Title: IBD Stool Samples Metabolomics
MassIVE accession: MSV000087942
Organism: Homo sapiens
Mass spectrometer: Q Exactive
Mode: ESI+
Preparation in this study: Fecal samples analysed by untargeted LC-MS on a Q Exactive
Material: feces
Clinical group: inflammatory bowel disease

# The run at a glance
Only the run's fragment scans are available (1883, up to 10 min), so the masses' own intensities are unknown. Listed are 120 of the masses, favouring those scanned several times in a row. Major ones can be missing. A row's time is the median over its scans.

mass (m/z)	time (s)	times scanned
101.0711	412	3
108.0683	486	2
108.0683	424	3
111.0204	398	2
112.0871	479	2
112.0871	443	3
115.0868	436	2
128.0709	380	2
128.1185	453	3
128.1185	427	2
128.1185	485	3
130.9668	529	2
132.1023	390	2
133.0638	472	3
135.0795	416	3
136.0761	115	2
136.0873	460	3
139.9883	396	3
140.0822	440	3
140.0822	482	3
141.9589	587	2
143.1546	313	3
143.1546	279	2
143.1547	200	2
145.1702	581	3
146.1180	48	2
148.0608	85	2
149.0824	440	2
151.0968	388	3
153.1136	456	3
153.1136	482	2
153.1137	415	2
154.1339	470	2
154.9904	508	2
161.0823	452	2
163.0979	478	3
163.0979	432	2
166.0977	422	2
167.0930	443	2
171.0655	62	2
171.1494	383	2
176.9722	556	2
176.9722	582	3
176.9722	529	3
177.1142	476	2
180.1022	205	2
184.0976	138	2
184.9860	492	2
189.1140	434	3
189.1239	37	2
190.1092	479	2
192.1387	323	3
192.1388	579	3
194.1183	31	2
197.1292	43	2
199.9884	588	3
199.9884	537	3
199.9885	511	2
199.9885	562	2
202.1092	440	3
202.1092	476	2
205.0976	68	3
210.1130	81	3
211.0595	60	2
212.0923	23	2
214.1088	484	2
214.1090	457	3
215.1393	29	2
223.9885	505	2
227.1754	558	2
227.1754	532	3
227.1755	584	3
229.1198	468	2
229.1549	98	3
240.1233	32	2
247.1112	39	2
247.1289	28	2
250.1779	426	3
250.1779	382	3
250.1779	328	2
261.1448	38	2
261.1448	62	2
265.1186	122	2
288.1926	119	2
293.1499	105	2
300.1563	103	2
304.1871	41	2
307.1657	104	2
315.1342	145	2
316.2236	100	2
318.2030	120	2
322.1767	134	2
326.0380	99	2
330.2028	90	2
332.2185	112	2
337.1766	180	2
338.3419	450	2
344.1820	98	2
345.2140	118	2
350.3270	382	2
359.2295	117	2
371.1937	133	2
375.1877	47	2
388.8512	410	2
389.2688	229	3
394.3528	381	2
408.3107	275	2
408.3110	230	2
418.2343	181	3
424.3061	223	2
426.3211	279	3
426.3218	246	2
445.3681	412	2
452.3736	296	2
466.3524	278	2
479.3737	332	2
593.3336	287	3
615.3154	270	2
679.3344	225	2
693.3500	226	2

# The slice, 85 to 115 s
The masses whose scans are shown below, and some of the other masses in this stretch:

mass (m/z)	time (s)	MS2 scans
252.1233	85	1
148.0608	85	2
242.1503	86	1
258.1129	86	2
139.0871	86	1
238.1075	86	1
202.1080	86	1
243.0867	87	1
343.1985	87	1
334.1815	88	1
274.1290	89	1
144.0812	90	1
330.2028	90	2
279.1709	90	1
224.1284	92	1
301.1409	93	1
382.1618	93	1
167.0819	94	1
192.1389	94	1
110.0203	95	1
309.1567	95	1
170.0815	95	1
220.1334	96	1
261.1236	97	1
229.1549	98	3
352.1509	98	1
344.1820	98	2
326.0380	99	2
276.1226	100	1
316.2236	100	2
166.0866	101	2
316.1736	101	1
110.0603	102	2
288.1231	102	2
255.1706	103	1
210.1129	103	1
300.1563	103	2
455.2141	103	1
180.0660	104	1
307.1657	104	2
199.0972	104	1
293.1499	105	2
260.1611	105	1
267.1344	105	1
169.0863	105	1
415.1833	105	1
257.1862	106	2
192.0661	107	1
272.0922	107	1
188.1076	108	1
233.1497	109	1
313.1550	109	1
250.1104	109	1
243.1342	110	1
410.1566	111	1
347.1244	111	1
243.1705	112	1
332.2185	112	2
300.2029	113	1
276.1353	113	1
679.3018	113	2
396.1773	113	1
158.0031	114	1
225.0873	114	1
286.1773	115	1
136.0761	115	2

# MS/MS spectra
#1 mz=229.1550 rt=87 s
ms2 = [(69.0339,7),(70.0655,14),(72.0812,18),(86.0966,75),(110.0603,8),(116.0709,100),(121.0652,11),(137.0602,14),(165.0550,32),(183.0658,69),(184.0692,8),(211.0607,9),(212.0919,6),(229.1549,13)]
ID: Likely formula C11H20N2O3 ([M+H]+, ion C11H21N2O3+). (p = 0.91). Likely class: Carboxylic acids and derivatives.
Candidates for C11H20N2O3 [M+H]+, with the chance of each:
- Leucylproline, CC(C)CC(N)C(=O)N1CCCC1C(=O)O, p=21%
- H-Ile-Pro-OH, CCC(C)C(N)C(=O)N1CCCC1C(=O)O, p=17%
- none of these, p=62%
Peak formulas, by exact mass:
- 69.0339 = C4H5O+
- 70.0655 = C4H8N+
- 72.0812 = C4H10N+
- 86.0966 = C5H12N+
- 110.0603 = C6H8NO+
- 116.0709 = C5H10NO2+
- 121.0652 = C8H9O+
- 137.0602 = C8H9O2+
- 229.1549 = C11H21N2O3+ (precursor)

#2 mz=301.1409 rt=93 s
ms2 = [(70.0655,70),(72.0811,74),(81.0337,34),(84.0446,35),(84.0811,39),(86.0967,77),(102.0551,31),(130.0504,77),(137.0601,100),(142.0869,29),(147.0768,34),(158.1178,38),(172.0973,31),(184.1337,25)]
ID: Precursor loses C5H7NO3 to 172.0973. Fragments with one fitting formula: 172.0973 C8H14NO3+, 158.1178 C8H16NO2+, 147.0768 C5H11N2O3+, 142.0869 C7H12NO2+, 130.0504 C5H8NO3+, 102.0551 C4H8NO2+, 86.0967 C5H12N+, 84.0811 C5H10N+, 84.0446 C4H6NO+, 81.0337 C5H5O+, 72.0811 C4H10N+, 70.0655 C4H8N+. Possible markers: 86.0967 (leucine or isoleucine immonium), 84.0811 (lysine or pipecolate immonium), 84.0446 (glutamate or glutamine fragment).

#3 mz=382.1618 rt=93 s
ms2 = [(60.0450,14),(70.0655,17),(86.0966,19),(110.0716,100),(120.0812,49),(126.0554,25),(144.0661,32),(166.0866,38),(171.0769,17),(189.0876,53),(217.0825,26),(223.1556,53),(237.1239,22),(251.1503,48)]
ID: Likely formula C17H23N3O7 ([M+H]+, ion C17H24N3O7+). (p = 0.93).
Candidates for C17H23N3O7 [M+H]+, with the chance of each:
- Asp-Thr-Phe, CC(O)C(NC(=O)C(N)CC(=O)O)C(=O)NC(Cc1ccccc1)C(=O)O, p=9%
- Ser-Glu-Phe, NC(CO)C(=O)NC(CCC(=O)O)C(=O)NC(Cc1ccccc1)C(=O)O, p=7%
- Glu-Ser-Phe, NC(CCC(=O)O)C(=O)NC(CO)C(=O)NC(Cc1ccccc1)C(=O)O, p=4%
- none of these, p=80%
Peak formulas, by exact mass:
- 60.0450 = C2H6NO+
- 70.0655 = C4H8N+
- 86.0966 = C5H12N+
- 110.0716 = C5H8N3+
- 120.0812 = C8H10N+
- 126.0554 = C6H8NO2+
- 144.0661 = C6H10NO3+
- 166.0866 = C9H12NO2+
- 171.0769 = C7H11N2O3+
- 189.0876 = C7H13N2O4+
- 217.0825 = C8H13N2O5+
- 237.1239 = C12H17N2O3+

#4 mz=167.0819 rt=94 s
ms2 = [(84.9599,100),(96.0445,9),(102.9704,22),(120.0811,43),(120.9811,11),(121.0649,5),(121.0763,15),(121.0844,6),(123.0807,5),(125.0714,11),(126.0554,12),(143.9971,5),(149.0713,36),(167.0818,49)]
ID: Ion formula C8H11N2O2+; adduct and structure open.

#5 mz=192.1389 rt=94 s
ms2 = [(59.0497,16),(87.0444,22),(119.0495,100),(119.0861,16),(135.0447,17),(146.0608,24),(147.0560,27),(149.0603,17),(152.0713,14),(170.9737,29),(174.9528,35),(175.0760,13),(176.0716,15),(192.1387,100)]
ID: Ion formula C12H18NO+; adduct and structure open. This scan alone may not settle the call.

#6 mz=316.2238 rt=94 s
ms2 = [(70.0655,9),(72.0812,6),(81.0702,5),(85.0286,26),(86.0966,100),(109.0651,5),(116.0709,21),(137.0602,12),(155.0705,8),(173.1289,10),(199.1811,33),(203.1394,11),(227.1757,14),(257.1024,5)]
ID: Likely formula C15H29N3O4 ([M+H]+, ion C15H30N3O4+). (p = 0.98).
Peak formulas, by exact mass:
- 70.0655 = C4H8N+
- 72.0812 = C4H10N+
- 81.0702 = C6H9+
- 85.0286 = C4H5O2+
- 86.0966 = C5H12N+
- 109.0651 = C7H9O+
- 116.0709 = C5H10NO2+
- 137.0602 = C8H9O2+
- 155.0705 = C8H11O3+
- 173.1289 = C8H17N2O2+
- 199.1811 = C11H23N2O+
- 203.1394 = C9H19N2O3+
- 227.1757 = C12H23N2O2+ (C3H7NO2 lost)

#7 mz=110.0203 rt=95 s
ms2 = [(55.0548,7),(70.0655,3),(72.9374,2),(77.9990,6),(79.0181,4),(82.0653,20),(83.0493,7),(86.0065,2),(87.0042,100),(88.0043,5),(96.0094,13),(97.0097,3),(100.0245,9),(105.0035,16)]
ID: Likely inorganic or metal-containing ion. (p = 0.91)

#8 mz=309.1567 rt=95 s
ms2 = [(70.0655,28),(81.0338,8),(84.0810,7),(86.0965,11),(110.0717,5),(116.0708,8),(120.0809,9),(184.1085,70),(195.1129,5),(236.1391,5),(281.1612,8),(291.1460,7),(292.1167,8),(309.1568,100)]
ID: Tentative composition C14H21N4O4+. (p = 0.58).
Candidates for C14H20N4O4 [M+H]+, with the chance of each:
- O=C1NCC(=O)N2CCCC2C(=O)NCC(=O)N2CCCC12, p=16%
- O=C1CNC(=O)C2CCCN2C(=O)C2CCCN2C(=O)CN1 (in silico), p=8%
- none of these, p=76%
Peak formulas, by exact mass:
- 70.0655 = C4H8N+
- 81.0338 = C5H5O+
- 84.0810 = C5H10N+
- 86.0965 = C5H12N+
- 110.0717 = C5H8N3+
- 116.0708 = C5H10NO2+
- 120.0809 = C8H10N+
- 184.1085 = C8H14N3O2+
- 195.1129 = C10H15N2O2+
- 236.1391 = C12H18N3O2+ (C2H3NO2 lost)
- 281.1612 = C13H21N4O3+ (CO lost)
- 291.1460 = C14H19N4O3+ (H2O lost)
- 309.1568 = C14H21N4O4+ (precursor)

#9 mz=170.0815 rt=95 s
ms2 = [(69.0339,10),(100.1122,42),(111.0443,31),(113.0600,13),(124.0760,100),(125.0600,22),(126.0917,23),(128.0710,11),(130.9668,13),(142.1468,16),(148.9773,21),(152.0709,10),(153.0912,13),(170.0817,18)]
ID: Ion formula C8H12NO3+; adduct and structure open. (p = 0.99).
Peak formulas, by exact mass:
- 69.0339 = C4H5O+
- 111.0443 = C6H7O2+ (C2H5NO lost)
- 113.0600 = C6H9O2+ (C2H3NO lost)
- 124.0760 = C7H10NO+ (CH2O2 lost)
- 125.0600 = C7H9O2+ (CH3NO lost)
- 126.0917 = C7H12NO+ (CO2 lost)
- 128.0710 = C6H10NO2+ (C2H2O lost)
- 152.0709 = C8H10NO2+ (H2O lost)
- 170.0817 = C8H12NO3+ (precursor)

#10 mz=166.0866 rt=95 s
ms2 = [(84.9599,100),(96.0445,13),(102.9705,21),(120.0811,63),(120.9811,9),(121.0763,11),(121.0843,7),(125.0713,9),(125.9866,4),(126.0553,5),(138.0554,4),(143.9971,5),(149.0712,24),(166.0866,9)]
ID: Ion formula C9H12NO2+; adduct and structure open. Some main peaks are unassigned, so the spectrum may be mixed.

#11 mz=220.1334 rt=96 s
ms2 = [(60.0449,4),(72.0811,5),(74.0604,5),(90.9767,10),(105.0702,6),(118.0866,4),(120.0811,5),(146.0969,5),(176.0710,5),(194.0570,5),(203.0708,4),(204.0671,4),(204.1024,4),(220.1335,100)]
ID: Tentative composition C13H18NO2+. (p = 0.84).
Candidates for C13H17NO2 [M+H]+, with the chance of each:
- alminoprofen, C=C(C)CNc1ccc(C(C)C(=O)O)cc1, p=10%
- 4-oxo-N-(2-phenylethyl)pentanamide, CC(=O)CCC(=O)NCCc1ccccc1, p=3%
- none of these, p=87%
Peak formulas, by exact mass:
- 60.0449 = C2H6NO+
- 72.0811 = C4H10N+
- 74.0604 = C3H8NO+
- 105.0702 = C8H9+
- 118.0866 = C5H12NO2+
- 120.0811 = C8H10N+
- 146.0969 = C10H12N+ (C3H6O2 lost)
- 176.0710 = C10H10NO2+ (C3H8 lost)
- 204.1024 = C12H14NO2+ (CH4 lost)
- 220.1335 = C13H18NO2+ (precursor)

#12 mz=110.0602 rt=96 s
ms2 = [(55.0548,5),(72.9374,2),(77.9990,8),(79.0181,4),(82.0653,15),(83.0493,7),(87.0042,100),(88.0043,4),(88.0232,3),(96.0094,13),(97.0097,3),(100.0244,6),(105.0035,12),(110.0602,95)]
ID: Tentative composition C6H8NO+. This scan alone may not settle the call. Some main peaks are unassigned, so the spectrum may be mixed.

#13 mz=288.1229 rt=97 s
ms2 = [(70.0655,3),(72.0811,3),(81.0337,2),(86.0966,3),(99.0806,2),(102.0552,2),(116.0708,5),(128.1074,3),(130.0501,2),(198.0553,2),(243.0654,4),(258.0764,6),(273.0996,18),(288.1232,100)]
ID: Tentative composition C16H18NO4+. (p = 0.89).
Peak formulas, by exact mass:
- 70.0655 = C4H8N+
- 72.0811 = C4H10N+
- 81.0337 = C5H5O+
- 86.0966 = C5H12N+
- 99.0806 = C6H11O+
- 102.0552 = C4H8NO2+
- 116.0708 = C5H10NO2+
- 130.0501 = C5H8NO3+
- 198.0553 = C12H8NO2+ (C4H10O2 lost)
- 243.0654 = C14H11O4+ (C2H7N lost)
- 258.0764 = C14H12NO4+ (C2H6 lost)
- 273.0996 = C15H15NO4+•
- 288.1232 = C16H18NO4+ (precursor)

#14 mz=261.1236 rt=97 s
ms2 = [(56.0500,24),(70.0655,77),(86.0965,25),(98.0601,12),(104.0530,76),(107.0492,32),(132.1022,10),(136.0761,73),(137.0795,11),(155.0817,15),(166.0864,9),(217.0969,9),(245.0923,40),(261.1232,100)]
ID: cyclo(tyrosyl-prolyl), O=C1NC(Cc2ccc(O)cc2)C(=O)N2CCCC12 or a close isomer (C14H16N2O3, [M+H]+). (p = 0.94). Likely class: Carboxylic acids and derivatives.
Peak formulas, by exact mass:
- 56.0500 = C3H6N+
- 70.0655 = C4H8N+
- 86.0965 = C5H12N+
- 98.0601 = C5H8NO+
- 107.0492 = C7H7O+
- 136.0761 = C8H10NO+
- 155.0817 = C7H11N2O2+
- 166.0864 = C9H12NO2+ (C5H5NO lost)
- 217.0969 = C12H13N2O2+ (C2H4O lost)
- 245.0923 = C13H13N2O3+ (CH4 lost)
- 261.1232 = C14H17N2O3+ (precursor)

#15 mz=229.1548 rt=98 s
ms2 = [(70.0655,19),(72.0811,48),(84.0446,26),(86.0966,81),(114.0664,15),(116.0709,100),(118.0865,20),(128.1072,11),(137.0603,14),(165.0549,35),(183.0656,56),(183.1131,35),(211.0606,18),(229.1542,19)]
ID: Likely formula C11H20N2O3 ([M+H]+, ion C11H21N2O3+). (p = 0.84). Likely class: Carboxylic acids and derivatives.
Candidates for C11H20N2O3 [M+H]+, with the chance of each:
- Leucylproline, CC(C)CC(N)C(=O)N1CCCC1C(=O)O, p=22%
- H-Ile-Pro-OH, CCC(C)C(N)C(=O)N1CCCC1C(=O)O, p=5%
- none of these, p=73%
Peak formulas, by exact mass:
- 70.0655 = C4H8N+
- 72.0811 = C4H10N+
- 84.0446 = C4H6NO+
- 86.0966 = C5H12N+
- 116.0709 = C5H10NO2+
- 118.0865 = C5H12NO2+
- 128.1072 = C7H14NO+
- 137.0603 = C8H9O2+
- 183.1131 = C9H15N2O2+ (C2H6O lost)
- 229.1542 = C11H21N2O3+ (precursor)

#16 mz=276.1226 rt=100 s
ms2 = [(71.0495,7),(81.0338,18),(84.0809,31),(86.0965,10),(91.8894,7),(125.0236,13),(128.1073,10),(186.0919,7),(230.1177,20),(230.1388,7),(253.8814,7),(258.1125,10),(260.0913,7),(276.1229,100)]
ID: Tentative composition C15H18NO4+. (p = 0.53).
Peak formulas, by exact mass:
- 71.0495 = C4H7O+
- 81.0338 = C5H5O+
- 84.0809 = C5H10N+
- 86.0965 = C5H12N+
- 125.0236 = C6H5O3+
- 128.1073 = C7H14NO+
- 186.0919 = C12H12NO+ (C3H6O3 lost)
- 230.1177 = C14H16NO2+ (CH2O2 lost)
- 258.1125 = C15H16NO3+ (H2O lost)
- 260.0913 = C14H14NO4+ (CH4 lost)
- 276.1229 = C15H18NO4+ (precursor)

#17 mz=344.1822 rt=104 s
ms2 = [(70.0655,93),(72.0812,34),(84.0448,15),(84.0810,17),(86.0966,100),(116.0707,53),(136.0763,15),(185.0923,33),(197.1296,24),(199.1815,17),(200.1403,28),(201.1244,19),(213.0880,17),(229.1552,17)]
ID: Likely formula C15H25N3O6 ([M+H]+, ion C15H26N3O6+). (p = 0.93).
Peak formulas, by exact mass:
- 70.0655 = C4H8N+
- 72.0812 = C4H10N+
- 84.0448 = C4H6NO+
- 84.0810 = C5H10N+
- 86.0966 = C5H12N+
- 116.0707 = C5H10NO2+
- 136.0763 = C8H10NO+
- 185.0923 = C8H13N2O3+
- 197.1296 = C10H17N2O2+
- 199.1815 = C11H23N2O+
- 200.1403 = C9H18N3O2+
- 201.1244 = C9H17N2O3+
- 213.0880 = C9H13N2O4+
- 229.1552 = C11H21N2O3+

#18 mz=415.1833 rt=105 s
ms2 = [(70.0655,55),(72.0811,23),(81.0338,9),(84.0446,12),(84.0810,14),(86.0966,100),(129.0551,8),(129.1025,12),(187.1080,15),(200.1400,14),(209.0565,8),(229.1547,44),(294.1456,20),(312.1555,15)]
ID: Fragments with one fitting formula: 129.1025 C6H13N2O+, 129.0551 C6H9O3+, 86.0966 C5H12N+, 84.0810 C5H10N+, 84.0446 C4H6NO+, 81.0338 C5H5O+, 72.0811 C4H10N+, 70.0655 C4H8N+. Possible markers: 86.0966 (leucine or isoleucine immonium), 70.0655 (proline immonium).

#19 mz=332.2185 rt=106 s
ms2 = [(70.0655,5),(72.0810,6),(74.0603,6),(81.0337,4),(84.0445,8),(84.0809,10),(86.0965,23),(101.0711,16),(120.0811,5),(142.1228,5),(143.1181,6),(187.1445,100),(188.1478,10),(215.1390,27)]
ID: Likely formula C15H29N3O5 ([M+H]+, ion C15H30N3O5+). (p = 0.98). Likely class: Carboxylic acids and derivatives.
Candidates for C15H29N3O5 [M+H]+, with the chance of each:
- Thr-Leu-Val, CC(C)CC(NC(=O)C(N)C(C)O)C(=O)NC(C(=O)O)C(C)C, p=16%
- Thr-Ile-Val, CCC(C)C(NC(=O)C(N)C(C)O)C(=O)NC(C(=O)O)C(C)C, p=11%
- none of these, p=73%
Peak formulas, by exact mass:
- 70.0655 = C4H8N+
- 72.0810 = C4H10N+
- 74.0603 = C3H8NO+
- 81.0337 = C5H5O+
- 84.0445 = C4H6NO+
- 84.0809 = C5H10N+
- 86.0965 = C5H12N+
- 101.0711 = C4H9N2O+
- 120.0811 = C8H10N+
- 142.1228 = C8H16NO+
- 143.1181 = C7H15N2O+
- 187.1445 = C9H19N2O2+
- 215.1390 = C10H19N2O3+

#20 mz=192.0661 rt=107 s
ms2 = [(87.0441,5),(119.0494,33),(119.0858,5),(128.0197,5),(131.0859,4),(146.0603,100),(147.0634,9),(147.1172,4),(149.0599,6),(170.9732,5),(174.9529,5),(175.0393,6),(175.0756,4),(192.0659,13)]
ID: Likely formula C10H9NO3 ([M+H]+, ion C10H10NO3+). (p = 0.79).
Peak formulas, by exact mass:
- 87.0441 = C4H7O2+
- 119.0494 = C8H7O+ (C2H3NO2 lost)
- 146.0603 = C9H8NO+ (CH2O2 lost)
- 149.0599 = C9H9O2+ (HNCO lost)
- 175.0393 = C10H7O3+ (NH3 lost)
- 192.0659 = C10H10NO3+ (precursor)

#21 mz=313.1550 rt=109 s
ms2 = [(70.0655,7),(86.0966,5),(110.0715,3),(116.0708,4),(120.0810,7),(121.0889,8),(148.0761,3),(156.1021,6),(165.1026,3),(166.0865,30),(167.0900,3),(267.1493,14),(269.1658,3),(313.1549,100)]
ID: Likely formula C18H20N2O3 ([M+H]+, ion C18H21N2O3+). (p = 0.95). Likely class: Carboxylic acids and derivatives.
Candidates for C18H20N2O3 [M+H]+, with the chance of each:
- Phe-Phe, NC(Cc1ccccc1)C(=O)NC(Cc1ccccc1)C(=O)O, p=14%
- none of these, p=86%
Peak formulas, by exact mass:
- 70.0655 = C4H8N+
- 86.0966 = C5H12N+
- 116.0708 = C5H10NO2+
- 120.0810 = C8H10N+
- 121.0889 = C8H11N+•
- 148.0761 = C9H10NO+
- 156.1021 = C8H14NO2+
- 165.1026 = C9H13N2O+
- 166.0865 = C9H12NO2+
- 267.1493 = C17H19N2O+ (CH2O2 lost)
- 269.1658 = C17H21N2O+ (CO2 lost)
- 313.1549 = C18H21N2O3+ (precursor)

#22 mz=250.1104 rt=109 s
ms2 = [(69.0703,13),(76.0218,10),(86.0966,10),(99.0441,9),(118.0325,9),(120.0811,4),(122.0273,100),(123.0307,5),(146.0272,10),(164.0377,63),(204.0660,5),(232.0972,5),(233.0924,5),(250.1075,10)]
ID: Likely formula C10H19NO4S ([M+H]+, ion C10H20NO4S+). (p = 0.94). Likely class: Carboxylic acids and derivatives.
Candidates for C10H19NO4S [M+H]+, with the chance of each:
- N-acetylfelinine*, CC(=O)NC(CSC(C)(C)CCO)C(=O)O, p=17%
- CC(=O)NC(CSCCC(C)(C)O)C(=O)O, p=4%
- none of these, p=79%
Peak formulas, by exact mass:
- 69.0703 = C5H9+
- 76.0218 = C2H6NS+
- 86.0966 = C5H12N+
- 99.0441 = C5H7O2+
- 118.0325 = C4H8NOS+
- 122.0273 = C3H8NO2S+
- 146.0272 = C5H8NO2S+
- 164.0377 = C5H10NO3S+ (C5H10O lost)

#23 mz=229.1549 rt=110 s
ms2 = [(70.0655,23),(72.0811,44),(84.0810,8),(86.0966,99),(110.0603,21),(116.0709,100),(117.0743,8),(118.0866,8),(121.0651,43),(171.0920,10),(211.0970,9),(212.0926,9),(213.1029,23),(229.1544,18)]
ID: Likely formula C11H20N2O3 ([M+H]+, ion C11H21N2O3+). (p = 0.97). Likely class: Carboxylic acids and derivatives.
Peak formulas, by exact mass:
- 70.0655 = C4H8N+
- 72.0811 = C4H10N+
- 84.0810 = C5H10N+
- 86.0966 = C5H12N+
- 110.0603 = C6H8NO+
- 116.0709 = C5H10NO2+
- 118.0866 = C5H12NO2+
- 121.0651 = C8H9O+
- 229.1544 = C11H21N2O3+ (precursor)

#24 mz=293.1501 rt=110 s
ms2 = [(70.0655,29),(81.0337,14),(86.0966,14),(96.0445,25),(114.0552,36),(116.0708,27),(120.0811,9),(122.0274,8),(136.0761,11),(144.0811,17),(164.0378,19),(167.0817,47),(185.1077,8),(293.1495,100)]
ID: Tentative composition C15H21N2O4+. (p = 0.81).
Peak formulas, by exact mass:
- 70.0655 = C4H8N+
- 81.0337 = C5H5O+
- 86.0966 = C5H12N+
- 96.0445 = C5H6NO+
- 114.0552 = C5H8NO2+
- 116.0708 = C5H10NO2+
- 120.0811 = C8H10N+
- 136.0761 = C8H10NO+
- 144.0811 = C10H10N+
- 167.0817 = C8H11N2O2+
- 185.1077 = C12H13N2+
- 293.1495 = C15H21N2O4+ (precursor)

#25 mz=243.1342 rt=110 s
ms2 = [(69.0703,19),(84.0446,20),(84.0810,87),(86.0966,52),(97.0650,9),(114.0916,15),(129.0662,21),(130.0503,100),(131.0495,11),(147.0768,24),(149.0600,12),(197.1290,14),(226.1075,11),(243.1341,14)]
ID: Ion formula C11H19N2O4+; adduct and structure open. (p = 1.00). Likely class: Carboxylic acids and derivatives.
Peak formulas, by exact mass:
- 69.0703 = C5H9+
- 84.0446 = C4H6NO+
- 84.0810 = C5H10N+
- 86.0966 = C5H12N+
- 97.0650 = C6H9O+
- 114.0916 = C6H12NO+
- 129.0662 = C5H9N2O2+
- 130.0503 = C5H8NO3+
- 131.0495 = C9H7O+
- 147.0768 = C5H11N2O3+ (C6H8O lost)
- 149.0600 = C9H9O2+
- 197.1290 = C10H17N2O2+ (CH2O2 lost)
- 226.1075 = C11H16NO4+ (NH3 lost)
- 243.1341 = C11H19N2O4+ (precursor)

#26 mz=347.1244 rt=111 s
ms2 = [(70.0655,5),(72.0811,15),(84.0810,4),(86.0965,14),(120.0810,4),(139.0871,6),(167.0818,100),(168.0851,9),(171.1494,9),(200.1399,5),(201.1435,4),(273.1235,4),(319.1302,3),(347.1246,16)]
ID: Level 4: C17H18N2O6 | [M+H]+.
Peak formulas, by exact mass:
- 70.0655 = C4H8N+
- 72.0811 = C4H10N+
- 86.0965 = C5H12N+
- 139.0871 = C7H11N2O+
- 167.0818 = C8H11N2O2+
- 347.1246 = C17H19N2O6+ (precursor)

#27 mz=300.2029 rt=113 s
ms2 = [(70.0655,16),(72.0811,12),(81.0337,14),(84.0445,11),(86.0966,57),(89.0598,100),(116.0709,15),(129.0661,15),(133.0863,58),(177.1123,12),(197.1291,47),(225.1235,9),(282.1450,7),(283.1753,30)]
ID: Ion formula C12H30NO7+; adduct and structure open. (p = 1.00).
Peak formulas, by exact mass:
- 81.0337 = C5H5O+
- 89.0598 = C4H9O2+
- 133.0863 = C6H13O3+
- 283.1753 = C12H27O7+ (NH3 lost)

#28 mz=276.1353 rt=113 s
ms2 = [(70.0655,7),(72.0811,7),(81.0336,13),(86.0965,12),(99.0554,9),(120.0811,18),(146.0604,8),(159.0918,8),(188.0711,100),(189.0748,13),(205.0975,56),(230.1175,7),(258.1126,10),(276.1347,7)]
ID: [M+H]+ of C14H17N3O3; a weak lead is Alanyl-tryptophan, CC(N)C(=O)NC(Cc1c[nH]c2ccccc12)C(=O)O or something close to it. (p = 0.70). Likely class: Carboxylic acids and derivatives.
Peak formulas, by exact mass:
- 70.0655 = C4H8N+
- 72.0811 = C4H10N+
- 81.0336 = C5H5O+
- 86.0965 = C5H12N+
- 99.0554 = C4H7N2O+
- 120.0811 = C8H10N+
- 146.0604 = C9H8NO+
- 159.0918 = C10H11N2+
- 188.0711 = C11H10NO2+ (C3H8N2O lost)
- 205.0975 = C11H13N2O2+ (C3H5NO lost)
- 276.1347 = C14H18N3O3+ (precursor)

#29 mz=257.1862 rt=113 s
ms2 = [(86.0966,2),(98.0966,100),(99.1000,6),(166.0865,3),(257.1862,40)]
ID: Likely formula C13H24N2O3 ([M+H]+, ion C13H25N2O3+). (p = 0.97). Likely class: Carboxylic acids and derivatives.
Peak formulas, by exact mass:
- 98.0966 = C6H12N+
- 257.1862 = C13H25N2O3+ (precursor)

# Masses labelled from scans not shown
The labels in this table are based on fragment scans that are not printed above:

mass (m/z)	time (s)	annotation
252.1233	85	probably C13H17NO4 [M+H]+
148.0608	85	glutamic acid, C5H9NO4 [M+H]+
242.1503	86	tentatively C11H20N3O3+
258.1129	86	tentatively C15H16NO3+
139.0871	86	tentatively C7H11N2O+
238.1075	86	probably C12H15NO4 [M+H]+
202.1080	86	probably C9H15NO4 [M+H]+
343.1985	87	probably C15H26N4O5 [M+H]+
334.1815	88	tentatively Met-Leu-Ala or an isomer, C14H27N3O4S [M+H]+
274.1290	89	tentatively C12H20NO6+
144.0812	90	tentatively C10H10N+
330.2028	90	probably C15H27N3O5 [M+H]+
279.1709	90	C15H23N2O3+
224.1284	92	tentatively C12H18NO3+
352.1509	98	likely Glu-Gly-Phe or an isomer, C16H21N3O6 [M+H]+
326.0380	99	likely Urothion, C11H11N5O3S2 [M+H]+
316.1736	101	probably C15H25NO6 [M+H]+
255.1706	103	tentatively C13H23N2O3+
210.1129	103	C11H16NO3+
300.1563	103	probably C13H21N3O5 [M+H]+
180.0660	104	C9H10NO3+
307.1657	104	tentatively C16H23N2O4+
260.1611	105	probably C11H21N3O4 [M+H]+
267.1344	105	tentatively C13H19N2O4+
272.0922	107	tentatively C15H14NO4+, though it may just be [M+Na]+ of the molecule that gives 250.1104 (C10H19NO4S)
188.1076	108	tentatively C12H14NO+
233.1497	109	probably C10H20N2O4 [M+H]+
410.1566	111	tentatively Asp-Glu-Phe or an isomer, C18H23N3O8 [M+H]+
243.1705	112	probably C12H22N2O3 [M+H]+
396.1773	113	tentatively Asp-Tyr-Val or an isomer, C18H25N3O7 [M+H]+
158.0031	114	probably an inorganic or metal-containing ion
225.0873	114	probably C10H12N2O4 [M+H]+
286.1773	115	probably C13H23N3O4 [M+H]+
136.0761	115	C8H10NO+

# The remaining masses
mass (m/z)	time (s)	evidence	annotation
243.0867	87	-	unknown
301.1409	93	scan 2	unknown
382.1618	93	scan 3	probably C17H23N3O7 [M+H]+
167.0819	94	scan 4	probably C8H11N2O2+
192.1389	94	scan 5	probably C12H18NO+
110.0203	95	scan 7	probably an inorganic or metal-containing ion
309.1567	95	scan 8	tentatively C14H21N4O4+
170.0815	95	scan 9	C8H12NO3+
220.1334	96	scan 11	tentatively C13H18NO2+
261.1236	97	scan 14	cyclo(tyrosyl-prolyl) or an isomer, C14H16N2O3 [M+H]+
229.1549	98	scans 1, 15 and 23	probably C11H20N2O3 [M+H]+
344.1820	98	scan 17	probably C15H25N3O6 [M+H]+
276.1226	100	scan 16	tentatively C15H18NO4+
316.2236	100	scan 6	probably C15H29N3O4 [M+H]+
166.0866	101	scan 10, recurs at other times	probably C9H12NO2+ (the spectrum may be mixed) (perhaps background, or a peak's tail)
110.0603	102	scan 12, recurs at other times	tentatively C6H8NO+ (the spectrum may be mixed) (perhaps background, or a peak's tail)
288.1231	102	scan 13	tentatively C16H18NO4+
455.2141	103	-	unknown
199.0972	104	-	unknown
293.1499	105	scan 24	tentatively C15H21N2O4+
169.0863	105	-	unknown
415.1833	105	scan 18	unknown
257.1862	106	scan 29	probably C13H24N2O3 [M+H]+
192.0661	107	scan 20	probably C10H9NO3 [M+H]+
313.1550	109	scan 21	probably C18H20N2O3 [M+H]+
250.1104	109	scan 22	probably C10H19NO4S [M+H]+
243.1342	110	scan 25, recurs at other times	C11H19N2O4+ (perhaps background, or a peak's tail)
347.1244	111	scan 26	probably C17H18N2O6 [M+H]+
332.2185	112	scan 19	probably C15H29N3O5 [M+H]+
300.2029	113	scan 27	C12H30NO7+
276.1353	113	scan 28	tentatively Alanyl-tryptophan or an isomer, C14H17N3O3 [M+H]+
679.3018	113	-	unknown